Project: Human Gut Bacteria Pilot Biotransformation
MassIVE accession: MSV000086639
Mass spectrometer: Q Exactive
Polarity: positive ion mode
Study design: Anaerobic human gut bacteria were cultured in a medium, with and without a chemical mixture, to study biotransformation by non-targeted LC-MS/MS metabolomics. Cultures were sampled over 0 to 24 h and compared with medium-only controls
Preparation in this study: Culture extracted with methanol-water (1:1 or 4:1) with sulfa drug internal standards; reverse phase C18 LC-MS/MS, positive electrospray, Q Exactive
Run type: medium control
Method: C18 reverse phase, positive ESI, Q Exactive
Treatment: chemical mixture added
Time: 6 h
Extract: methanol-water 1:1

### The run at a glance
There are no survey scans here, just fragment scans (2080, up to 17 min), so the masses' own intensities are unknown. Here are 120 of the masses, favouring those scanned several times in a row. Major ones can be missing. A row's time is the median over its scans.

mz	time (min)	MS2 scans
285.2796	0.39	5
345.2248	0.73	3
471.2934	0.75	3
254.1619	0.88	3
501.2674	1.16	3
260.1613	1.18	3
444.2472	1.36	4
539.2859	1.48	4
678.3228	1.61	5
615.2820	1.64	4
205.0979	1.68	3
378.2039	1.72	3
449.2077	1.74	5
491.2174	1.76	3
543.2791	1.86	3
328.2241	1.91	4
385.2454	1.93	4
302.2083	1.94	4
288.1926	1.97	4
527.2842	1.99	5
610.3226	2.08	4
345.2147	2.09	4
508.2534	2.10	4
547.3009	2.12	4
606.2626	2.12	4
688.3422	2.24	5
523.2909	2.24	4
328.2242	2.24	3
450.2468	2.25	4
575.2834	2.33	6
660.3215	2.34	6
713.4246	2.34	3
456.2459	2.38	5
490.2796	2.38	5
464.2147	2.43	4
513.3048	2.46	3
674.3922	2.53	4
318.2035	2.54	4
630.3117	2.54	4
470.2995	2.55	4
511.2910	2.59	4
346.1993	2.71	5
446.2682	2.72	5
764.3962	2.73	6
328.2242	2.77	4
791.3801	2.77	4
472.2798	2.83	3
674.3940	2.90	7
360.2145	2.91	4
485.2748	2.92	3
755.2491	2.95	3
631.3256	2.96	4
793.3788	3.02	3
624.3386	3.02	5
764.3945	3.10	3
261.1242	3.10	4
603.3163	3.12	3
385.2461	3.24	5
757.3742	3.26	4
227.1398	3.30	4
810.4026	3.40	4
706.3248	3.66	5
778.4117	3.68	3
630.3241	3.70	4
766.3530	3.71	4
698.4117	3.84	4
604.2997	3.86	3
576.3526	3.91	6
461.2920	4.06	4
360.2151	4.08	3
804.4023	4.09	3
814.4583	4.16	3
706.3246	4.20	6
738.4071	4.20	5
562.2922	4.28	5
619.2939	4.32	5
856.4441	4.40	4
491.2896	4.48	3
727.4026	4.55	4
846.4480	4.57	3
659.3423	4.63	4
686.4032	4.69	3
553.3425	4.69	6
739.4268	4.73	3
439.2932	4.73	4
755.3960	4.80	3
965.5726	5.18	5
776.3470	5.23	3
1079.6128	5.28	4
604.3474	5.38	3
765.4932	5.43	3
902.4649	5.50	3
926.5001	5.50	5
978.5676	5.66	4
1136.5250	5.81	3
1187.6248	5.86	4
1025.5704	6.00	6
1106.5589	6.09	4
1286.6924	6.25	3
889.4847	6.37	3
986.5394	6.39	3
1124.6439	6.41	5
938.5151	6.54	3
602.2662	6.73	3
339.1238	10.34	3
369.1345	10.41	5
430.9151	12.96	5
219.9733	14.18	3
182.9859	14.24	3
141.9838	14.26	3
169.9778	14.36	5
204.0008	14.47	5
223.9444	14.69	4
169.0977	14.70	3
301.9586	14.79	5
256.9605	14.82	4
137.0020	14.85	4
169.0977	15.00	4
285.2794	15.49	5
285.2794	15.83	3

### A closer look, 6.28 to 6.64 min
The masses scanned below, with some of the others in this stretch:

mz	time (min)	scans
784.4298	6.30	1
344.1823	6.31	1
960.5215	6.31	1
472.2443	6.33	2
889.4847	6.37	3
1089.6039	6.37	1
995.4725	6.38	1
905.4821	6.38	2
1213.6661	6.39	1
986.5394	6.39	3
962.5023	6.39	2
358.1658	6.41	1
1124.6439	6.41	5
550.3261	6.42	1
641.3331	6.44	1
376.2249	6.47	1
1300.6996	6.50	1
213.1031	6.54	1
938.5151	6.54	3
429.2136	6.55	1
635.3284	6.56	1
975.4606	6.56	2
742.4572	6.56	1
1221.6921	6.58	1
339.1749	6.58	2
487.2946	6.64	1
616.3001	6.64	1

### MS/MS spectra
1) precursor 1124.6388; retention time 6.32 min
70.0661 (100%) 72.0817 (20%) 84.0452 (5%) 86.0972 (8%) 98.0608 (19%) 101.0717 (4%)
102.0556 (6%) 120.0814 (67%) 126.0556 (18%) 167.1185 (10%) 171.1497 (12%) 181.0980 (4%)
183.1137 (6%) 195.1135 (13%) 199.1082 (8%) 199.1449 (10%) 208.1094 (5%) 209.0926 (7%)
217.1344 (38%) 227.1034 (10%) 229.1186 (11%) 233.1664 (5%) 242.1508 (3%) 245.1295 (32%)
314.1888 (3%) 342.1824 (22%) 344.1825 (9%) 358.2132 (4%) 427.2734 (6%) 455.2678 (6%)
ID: Fragments with one fitting formula: 171.1497 C9H19N2O+, 167.1185 C9H15N2O+, 126.0556 C6H8NO2+, 120.0814 C8H10N+, 102.0556 C4H8NO2+, 98.0608 C5H8NO+, 86.0972 C5H12N+, 84.0452 C4H6NO+, 72.0817 C4H10N+. Possible markers: 120.0814 (phenylalanine immonium).

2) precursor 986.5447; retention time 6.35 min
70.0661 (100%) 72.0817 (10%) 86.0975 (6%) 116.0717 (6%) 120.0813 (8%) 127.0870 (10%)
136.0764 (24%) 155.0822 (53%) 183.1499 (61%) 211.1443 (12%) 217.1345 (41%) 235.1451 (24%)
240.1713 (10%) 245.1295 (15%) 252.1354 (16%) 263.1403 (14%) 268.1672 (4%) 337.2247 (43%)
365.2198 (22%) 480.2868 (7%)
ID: Fragments with one fitting formula: 155.0822 C7H11N2O2+, 136.0764 C8H10NO+, 127.0870 C6H11N2O+, 120.0813 C8H10N+, 116.0717 C5H10NO2+, 72.0817 C4H10N+. Possible markers: 136.0764 (tyrosine immonium).

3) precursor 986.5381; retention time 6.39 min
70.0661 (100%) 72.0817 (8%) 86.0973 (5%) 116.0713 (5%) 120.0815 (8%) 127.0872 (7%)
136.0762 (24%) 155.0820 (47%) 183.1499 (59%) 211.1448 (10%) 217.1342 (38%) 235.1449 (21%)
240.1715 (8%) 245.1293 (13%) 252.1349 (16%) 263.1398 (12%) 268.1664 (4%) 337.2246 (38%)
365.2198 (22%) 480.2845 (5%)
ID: [M+H]+ of C51H71N9O11; a weak lead is CCC(C)C(NC(=O)C1CCCN1C(=O)CNC(=O)C1CCCN1C(=O)C(Cc1ccccc1)NC(=O)C1CCCN1C(=O)C(Cc1ccc(O)cc1)NC(=O)C(N)C(C)C)C(=O)N1CCCC1C(=O)O or something close to it. (p = 0.52).
Peaks: 70.0661: C4H8N+; 72.0817: C4H10N+; 86.0973: C5H12N+; 116.0713: C5H10NO2+; 120.0815: C8H10N+; 127.0872: C6H11N2O+; 136.0762: C8H10NO+; 155.0820: C7H11N2O2+; 183.1499: C10H19N2O+; 211.1448: C11H19N2O2+; 217.1342: C13H17N2O+; 235.1449: C13H19N2O2+; 240.1715: C12H22N3O2+; 245.1293: C14H17N2O2+; 252.1349: C12H18N3O3+; 263.1398: C14H19N2O3+; 268.1664: C13H22N3O3+
Possible structures for C51H71N9O11 [M+H]+ (probability): CCC(C)C(NC(=O)C1CCCN1C(=O)CNC(=O)C1CCCN1C(=O)C(Cc1ccccc1)NC(=O)C1CCCN1C(=O)C(Cc1ccc(O)cc1)NC(=O)C(N)C(C)C)C(=O)N1CCCC1C(=O)O, p=0.35; something else, p=0.65

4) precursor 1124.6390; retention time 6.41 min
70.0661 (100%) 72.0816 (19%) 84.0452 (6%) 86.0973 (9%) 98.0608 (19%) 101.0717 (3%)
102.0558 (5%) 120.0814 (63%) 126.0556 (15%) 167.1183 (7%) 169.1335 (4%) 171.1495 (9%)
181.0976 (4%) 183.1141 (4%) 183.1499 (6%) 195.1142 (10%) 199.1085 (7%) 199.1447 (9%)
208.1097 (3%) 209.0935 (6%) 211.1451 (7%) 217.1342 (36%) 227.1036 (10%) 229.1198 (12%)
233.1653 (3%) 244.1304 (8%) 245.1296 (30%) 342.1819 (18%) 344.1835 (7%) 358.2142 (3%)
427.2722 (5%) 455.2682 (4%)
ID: Fragments with one fitting formula: 167.1183 C9H15N2O+, 126.0556 C6H8NO2+, 120.0814 C8H10N+, 102.0558 C4H8NO2+, 98.0608 C5H8NO+, 86.0973 C5H12N+, 84.0452 C4H6NO+, 72.0816 C4H10N+. Possible markers: 120.0814 (phenylalanine immonium).

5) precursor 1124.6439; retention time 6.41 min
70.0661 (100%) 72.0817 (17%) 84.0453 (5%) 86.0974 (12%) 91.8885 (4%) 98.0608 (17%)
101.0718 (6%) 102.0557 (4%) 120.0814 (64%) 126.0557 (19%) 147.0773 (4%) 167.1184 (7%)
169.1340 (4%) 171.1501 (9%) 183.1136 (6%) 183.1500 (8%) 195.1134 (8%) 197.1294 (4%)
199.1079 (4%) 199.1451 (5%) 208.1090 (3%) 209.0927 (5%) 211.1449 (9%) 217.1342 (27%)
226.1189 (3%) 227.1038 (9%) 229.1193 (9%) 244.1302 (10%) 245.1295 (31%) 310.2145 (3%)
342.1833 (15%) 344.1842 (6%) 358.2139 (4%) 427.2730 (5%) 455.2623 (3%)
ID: Fragments with one fitting formula: 171.1501 C9H19N2O+, 167.1184 C9H15N2O+, 126.0557 C6H8NO2+, 120.0814 C8H10N+, 101.0718 C4H9N2O+, 98.0608 C5H8NO+, 86.0974 C5H12N+, 84.0453 C4H6NO+, 72.0817 C4H10N+, 70.0661 C4H8N+. Possible markers: 120.0814 (phenylalanine immonium), 70.0661 (proline immonium).

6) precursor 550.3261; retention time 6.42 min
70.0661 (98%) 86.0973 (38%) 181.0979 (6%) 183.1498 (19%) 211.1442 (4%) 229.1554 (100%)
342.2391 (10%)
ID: Fragments with one fitting formula: 86.0973 C5H12N+, 70.0661 C4H8N+. Possible markers: 86.0973 (leucine or isoleucine immonium), 70.0661 (proline immonium).

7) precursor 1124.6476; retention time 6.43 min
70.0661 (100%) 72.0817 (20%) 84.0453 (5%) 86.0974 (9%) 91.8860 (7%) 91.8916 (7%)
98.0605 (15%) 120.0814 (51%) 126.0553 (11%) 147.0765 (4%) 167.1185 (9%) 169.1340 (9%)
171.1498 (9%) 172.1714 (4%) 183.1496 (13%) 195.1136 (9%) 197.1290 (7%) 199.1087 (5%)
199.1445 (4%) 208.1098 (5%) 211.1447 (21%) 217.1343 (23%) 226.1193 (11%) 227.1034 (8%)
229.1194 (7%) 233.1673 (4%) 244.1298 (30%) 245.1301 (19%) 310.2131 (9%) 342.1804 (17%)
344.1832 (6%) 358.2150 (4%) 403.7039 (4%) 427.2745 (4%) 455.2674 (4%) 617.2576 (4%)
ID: Fragments with one fitting formula: 171.1498 C9H19N2O+, 169.1340 C9H17N2O+, 167.1185 C9H15N2O+, 126.0553 C6H8NO2+, 120.0814 C8H10N+, 98.0605 C5H8NO+, 86.0974 C5H12N+, 72.0817 C4H10N+, 70.0661 C4H8N+. Possible markers: 120.0814 (phenylalanine immonium), 70.0661 (proline immonium).

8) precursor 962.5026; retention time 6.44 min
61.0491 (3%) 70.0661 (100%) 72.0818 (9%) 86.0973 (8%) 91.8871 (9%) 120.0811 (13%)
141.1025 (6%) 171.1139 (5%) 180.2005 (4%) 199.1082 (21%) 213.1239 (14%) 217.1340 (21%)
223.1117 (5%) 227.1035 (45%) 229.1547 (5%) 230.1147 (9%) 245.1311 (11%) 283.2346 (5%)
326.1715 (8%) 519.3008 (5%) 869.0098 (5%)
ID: Ion C48H68N9O12+, likely [M+H]+ of C48H67N9O12; structure open. (p = 0.89).
Peaks: 70.0661: C4H8N+; 72.0818: C4H10N+; 86.0973: C5H12N+; 120.0811: C8H10N+; 141.1025: C7H13N2O+; 171.1139: C8H15N2O2+; 199.1082: C9H15N2O3+; 213.1239: C10H17N2O3+; 217.1340: C13H17N2O+; 227.1035: C10H15N2O4+; 230.1147: C9H16N3O4+
Possible structures for C48H67N9O12 [M+H]+ (probability): CC(NC(=O)C(N)C(C)C)C(=O)N1CCCC1C(=O)NC(Cc1ccccc1)C(=O)N1CCCC1C(=O)NC(CCC(=O)O)C(=O)NC(C(=O)NC(Cc1ccccc1)C(=O)NCC(=O)O)C(C)C (in silico), p=0.10; something else, p=0.90

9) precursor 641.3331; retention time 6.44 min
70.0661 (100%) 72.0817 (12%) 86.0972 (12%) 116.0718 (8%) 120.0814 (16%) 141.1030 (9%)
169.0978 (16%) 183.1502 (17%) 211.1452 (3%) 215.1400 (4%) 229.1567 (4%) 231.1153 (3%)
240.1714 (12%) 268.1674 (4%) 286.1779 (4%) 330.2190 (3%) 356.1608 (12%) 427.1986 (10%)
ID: Ion formula probably C32H45N6O8+. (p = 0.66).
Peaks: 70.0661: C4H8N+; 72.0817: C4H10N+; 86.0972: C5H12N+; 116.0718: C5H10NO2+; 120.0814: C8H10N+; 141.1030: C7H13N2O+; 169.0978: C8H13N2O2+; 183.1502: C10H19N2O+; 215.1400: C10H19N2O3+; 240.1714: C12H22N3O2+; 286.1779: C13H24N3O4+; 427.1986: C22H27N4O5+

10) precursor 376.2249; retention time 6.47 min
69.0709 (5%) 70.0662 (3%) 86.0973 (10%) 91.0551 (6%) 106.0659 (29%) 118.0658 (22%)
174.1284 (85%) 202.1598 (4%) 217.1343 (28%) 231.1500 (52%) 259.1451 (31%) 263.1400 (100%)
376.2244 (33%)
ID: Ion formula probably C20H30N3O4+. (p = 0.88). Likely class: Carboxylic acids and derivatives.
Peaks: 69.0709: C5H9+; 86.0973: C5H12N+; 91.0551: C7H7+; 106.0659: C7H8N+; 118.0658: C8H8N+; 174.1284: C12H16N+; 202.1598: C14H20N+ (loss of C6H10N2O4); 217.1343: C13H17N2O+ (loss of C7H13NO3); 231.1500: C14H19N2O+ (loss of C6H11NO3); 259.1451: C15H19N2O2+ (loss of C5H11NO2); 263.1400: C14H19N2O3+ (loss of C6H11NO); 376.2244: precursor

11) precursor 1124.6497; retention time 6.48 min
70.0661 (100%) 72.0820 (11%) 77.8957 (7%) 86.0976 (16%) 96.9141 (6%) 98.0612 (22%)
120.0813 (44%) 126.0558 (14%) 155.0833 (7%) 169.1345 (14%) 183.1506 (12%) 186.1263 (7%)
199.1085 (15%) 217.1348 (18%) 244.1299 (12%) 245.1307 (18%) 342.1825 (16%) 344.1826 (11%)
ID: Fragments with one fitting formula: 169.1345 C9H17N2O+, 126.0558 C6H8NO2+, 120.0813 C8H10N+. Possible markers: 120.0813 (phenylalanine immonium).

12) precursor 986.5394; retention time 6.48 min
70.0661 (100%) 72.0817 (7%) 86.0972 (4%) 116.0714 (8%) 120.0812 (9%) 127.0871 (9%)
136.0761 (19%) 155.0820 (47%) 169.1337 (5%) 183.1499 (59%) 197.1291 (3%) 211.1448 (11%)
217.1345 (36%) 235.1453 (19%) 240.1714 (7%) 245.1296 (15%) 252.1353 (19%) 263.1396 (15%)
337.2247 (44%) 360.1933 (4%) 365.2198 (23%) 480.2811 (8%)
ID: [M+H]+ of C51H71N9O11; a weak lead is CCC(C)C(NC(=O)C1CCCN1C(=O)CNC(=O)C1CCCN1C(=O)C(Cc1ccccc1)NC(=O)C1CCCN1C(=O)C(Cc1ccc(O)cc1)NC(=O)C(N)C(C)C)C(=O)N1CCCC1C(=O)O or something close to it. (p = 0.52).
Peaks: 70.0661: C4H8N+; 72.0817: C4H10N+; 86.0972: C5H12N+; 116.0714: C5H10NO2+; 120.0812: C8H10N+; 127.0871: C6H11N2O+; 136.0761: C8H10NO+; 155.0820: C7H11N2O2+; 169.1337: C9H17N2O+; 183.1499: C10H19N2O+; 211.1448: C11H19N2O2+; 217.1345: C13H17N2O+; 235.1453: C13H19N2O2+; 240.1714: C12H22N3O2+; 245.1296: C14H17N2O2+; 252.1353: C12H18N3O3+; 263.1396: C14H19N2O3+
Possible structures for C51H71N9O11 [M+H]+ (probability): CCC(C)C(NC(=O)C1CCCN1C(=O)CNC(=O)C1CCCN1C(=O)C(Cc1ccccc1)NC(=O)C1CCCN1C(=O)C(Cc1ccc(O)cc1)NC(=O)C(N)C(C)C)C(=O)N1CCCC1C(=O)O, p=0.35; something else, p=0.65

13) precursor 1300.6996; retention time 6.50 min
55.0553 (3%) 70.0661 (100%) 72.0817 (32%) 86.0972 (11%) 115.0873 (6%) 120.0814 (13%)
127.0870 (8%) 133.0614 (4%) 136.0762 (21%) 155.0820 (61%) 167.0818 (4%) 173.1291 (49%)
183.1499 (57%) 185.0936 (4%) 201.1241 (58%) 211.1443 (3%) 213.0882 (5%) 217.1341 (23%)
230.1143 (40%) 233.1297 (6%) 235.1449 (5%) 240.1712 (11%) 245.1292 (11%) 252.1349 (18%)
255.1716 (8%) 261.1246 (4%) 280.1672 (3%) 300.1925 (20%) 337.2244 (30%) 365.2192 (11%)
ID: Ion formula probably C64H94N13O16+. (p = 0.59).
Peaks: 70.0661: C4H8N+; 72.0817: C4H10N+; 86.0972: C5H12N+; 115.0873: C5H11N2O+; 120.0814: C8H10N+; 127.0870: C6H11N2O+; 136.0762: C8H10NO+; 155.0820: C7H11N2O2+; 173.1291: C8H17N2O2+; 183.1499: C10H19N2O+; 201.1241: C9H17N2O3+; 213.0882: C9H13N2O4+; 217.1341: C13H17N2O+; 230.1143: C9H16N3O4+; 233.1297: C13H17N2O2+; 235.1449: C13H19N2O2+; 240.1712: C12H22N3O2+; 245.1292: C14H17N2O2+; 252.1349: C12H18N3O3+; 255.1716: C13H23N2O3+; 261.1246: C14H17N2O3+; 300.1925: C14H26N3O4+

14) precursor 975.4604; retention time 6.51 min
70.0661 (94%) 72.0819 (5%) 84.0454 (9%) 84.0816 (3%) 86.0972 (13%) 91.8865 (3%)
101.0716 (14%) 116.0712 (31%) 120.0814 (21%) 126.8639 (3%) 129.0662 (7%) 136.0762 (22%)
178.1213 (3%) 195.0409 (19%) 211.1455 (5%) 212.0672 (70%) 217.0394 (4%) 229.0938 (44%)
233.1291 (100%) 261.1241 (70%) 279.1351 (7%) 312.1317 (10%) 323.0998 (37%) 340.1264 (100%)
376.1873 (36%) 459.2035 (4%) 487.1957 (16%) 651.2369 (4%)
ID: Ion C47H63N10O13+, likely [M+H]+ of C47H62N10O13; structure open. (p = 0.86). Likely class: Polypeptides.
Peaks: 70.0661: C4H8N+; 72.0819: C4H10N+; 84.0454: C4H6NO+; 86.0972: C5H12N+; 101.0716: C4H9N2O+; 116.0712: C5H10NO2+; 120.0814: C8H10N+; 129.0662: C5H9N2O2+; 136.0762: C8H10NO+; 195.0409: C8H7N2O4+; 211.1455: C11H19N2O2+; 212.0672: C8H10N3O4+; 229.0938: C8H13N4O4+; 233.1291: C13H17N2O2+; 261.1241: C14H17N2O3+; 279.1351: C14H19N2O4+; 312.1317: C12H18N5O5+; 651.2369: C37H35N2O9+

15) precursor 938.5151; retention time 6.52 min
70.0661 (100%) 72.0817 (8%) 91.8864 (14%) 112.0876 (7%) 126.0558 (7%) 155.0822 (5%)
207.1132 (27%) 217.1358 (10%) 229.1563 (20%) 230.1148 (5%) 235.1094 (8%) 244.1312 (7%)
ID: Fragments with one fitting formula: 155.0822 C7H11N2O2+, 126.0558 C6H8NO2+, 112.0876 C5H10N3+, 72.0817 C4H10N+, 70.0661 C4H8N+. Possible markers: 70.0661 (proline immonium).

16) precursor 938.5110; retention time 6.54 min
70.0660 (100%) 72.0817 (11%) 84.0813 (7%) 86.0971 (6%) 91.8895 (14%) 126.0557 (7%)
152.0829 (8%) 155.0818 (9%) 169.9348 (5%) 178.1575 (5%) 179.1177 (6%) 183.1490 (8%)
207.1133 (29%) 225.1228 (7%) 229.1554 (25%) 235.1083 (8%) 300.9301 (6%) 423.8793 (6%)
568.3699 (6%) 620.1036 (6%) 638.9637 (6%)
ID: Fragments with one fitting formula: 152.0829 C7H10N3O+, 126.0557 C6H8NO2+, 86.0971 C5H12N+, 84.0813 C5H10N+, 70.0660 C4H8N+. Possible markers: 70.0660 (proline immonium).

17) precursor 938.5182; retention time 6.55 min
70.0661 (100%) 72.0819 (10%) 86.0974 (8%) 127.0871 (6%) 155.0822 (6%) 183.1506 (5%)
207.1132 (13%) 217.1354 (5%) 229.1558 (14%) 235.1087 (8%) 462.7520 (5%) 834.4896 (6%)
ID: Fragments with one fitting formula: 155.0822 C7H11N2O2+, 127.0871 C6H11N2O+, 86.0974 C5H12N+.

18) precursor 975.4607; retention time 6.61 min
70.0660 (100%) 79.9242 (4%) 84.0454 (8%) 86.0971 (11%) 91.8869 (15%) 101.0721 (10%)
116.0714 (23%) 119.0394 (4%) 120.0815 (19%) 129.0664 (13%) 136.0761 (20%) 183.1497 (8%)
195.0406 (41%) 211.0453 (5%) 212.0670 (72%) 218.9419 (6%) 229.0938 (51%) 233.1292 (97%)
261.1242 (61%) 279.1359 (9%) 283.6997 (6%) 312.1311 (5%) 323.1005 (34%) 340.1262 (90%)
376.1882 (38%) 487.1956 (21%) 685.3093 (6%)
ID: Ion C47H63N10O13+, likely [M+H]+ of C47H62N10O13; structure open. (p = 0.86). Likely class: Polypeptides.
Peaks: 70.0660: C4H8N+; 84.0454: C4H6NO+; 86.0971: C5H12N+; 101.0721: C4H9N2O+; 116.0714: C5H10NO2+; 120.0815: C8H10N+; 129.0664: C5H9N2O2+; 136.0761: C8H10NO+; 183.1497: C10H19N2O+; 195.0406: C8H7N2O4+; 212.0670: C8H10N3O4+; 233.1292: C13H17N2O2+; 261.1242: C14H17N2O3+

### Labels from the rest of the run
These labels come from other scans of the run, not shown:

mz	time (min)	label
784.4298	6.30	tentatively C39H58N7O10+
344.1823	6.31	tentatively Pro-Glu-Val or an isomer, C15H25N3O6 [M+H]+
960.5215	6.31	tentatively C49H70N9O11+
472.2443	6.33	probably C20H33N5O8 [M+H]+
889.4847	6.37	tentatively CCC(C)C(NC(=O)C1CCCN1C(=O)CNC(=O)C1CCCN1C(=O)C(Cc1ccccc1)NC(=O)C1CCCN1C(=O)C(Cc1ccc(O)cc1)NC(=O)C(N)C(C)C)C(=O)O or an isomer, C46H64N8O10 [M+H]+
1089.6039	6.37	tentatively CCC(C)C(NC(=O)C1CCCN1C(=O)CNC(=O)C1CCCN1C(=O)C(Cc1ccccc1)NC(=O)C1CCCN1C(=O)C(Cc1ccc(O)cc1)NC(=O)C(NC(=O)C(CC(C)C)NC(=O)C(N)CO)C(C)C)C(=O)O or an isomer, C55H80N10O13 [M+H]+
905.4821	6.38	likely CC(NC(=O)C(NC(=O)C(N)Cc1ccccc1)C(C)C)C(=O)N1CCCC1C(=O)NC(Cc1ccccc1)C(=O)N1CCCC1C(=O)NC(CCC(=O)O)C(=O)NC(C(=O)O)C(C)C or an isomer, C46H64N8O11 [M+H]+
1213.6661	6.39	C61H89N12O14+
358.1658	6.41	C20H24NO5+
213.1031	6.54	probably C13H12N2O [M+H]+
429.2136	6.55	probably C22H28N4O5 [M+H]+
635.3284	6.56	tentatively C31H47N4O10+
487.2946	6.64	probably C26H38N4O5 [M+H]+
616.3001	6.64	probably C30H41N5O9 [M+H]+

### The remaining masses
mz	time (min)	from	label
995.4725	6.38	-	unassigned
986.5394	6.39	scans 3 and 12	tentatively CCC(C)C(NC(=O)C1CCCN1C(=O)CNC(=O)C1CCCN1C(=O)C(Cc1ccccc1)NC(=O)C1CCCN1C(=O)C(Cc1ccc(O)cc1)NC(=O)C(N)C(C)C)C(=O)N1CCCC1C(=O)O or an isomer, C51H71N9O11 [M+H]+
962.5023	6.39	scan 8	probably C48H67N9O12 [M+H]+
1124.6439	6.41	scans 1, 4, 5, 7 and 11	unassigned
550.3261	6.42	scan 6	unassigned
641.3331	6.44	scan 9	tentatively C32H45N6O8+
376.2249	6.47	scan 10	tentatively C20H30N3O4+
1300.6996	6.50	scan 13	tentatively C64H94N13O16+
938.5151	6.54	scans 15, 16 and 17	unassigned
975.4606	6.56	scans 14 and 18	probably C47H62N10O13 [M+H]+
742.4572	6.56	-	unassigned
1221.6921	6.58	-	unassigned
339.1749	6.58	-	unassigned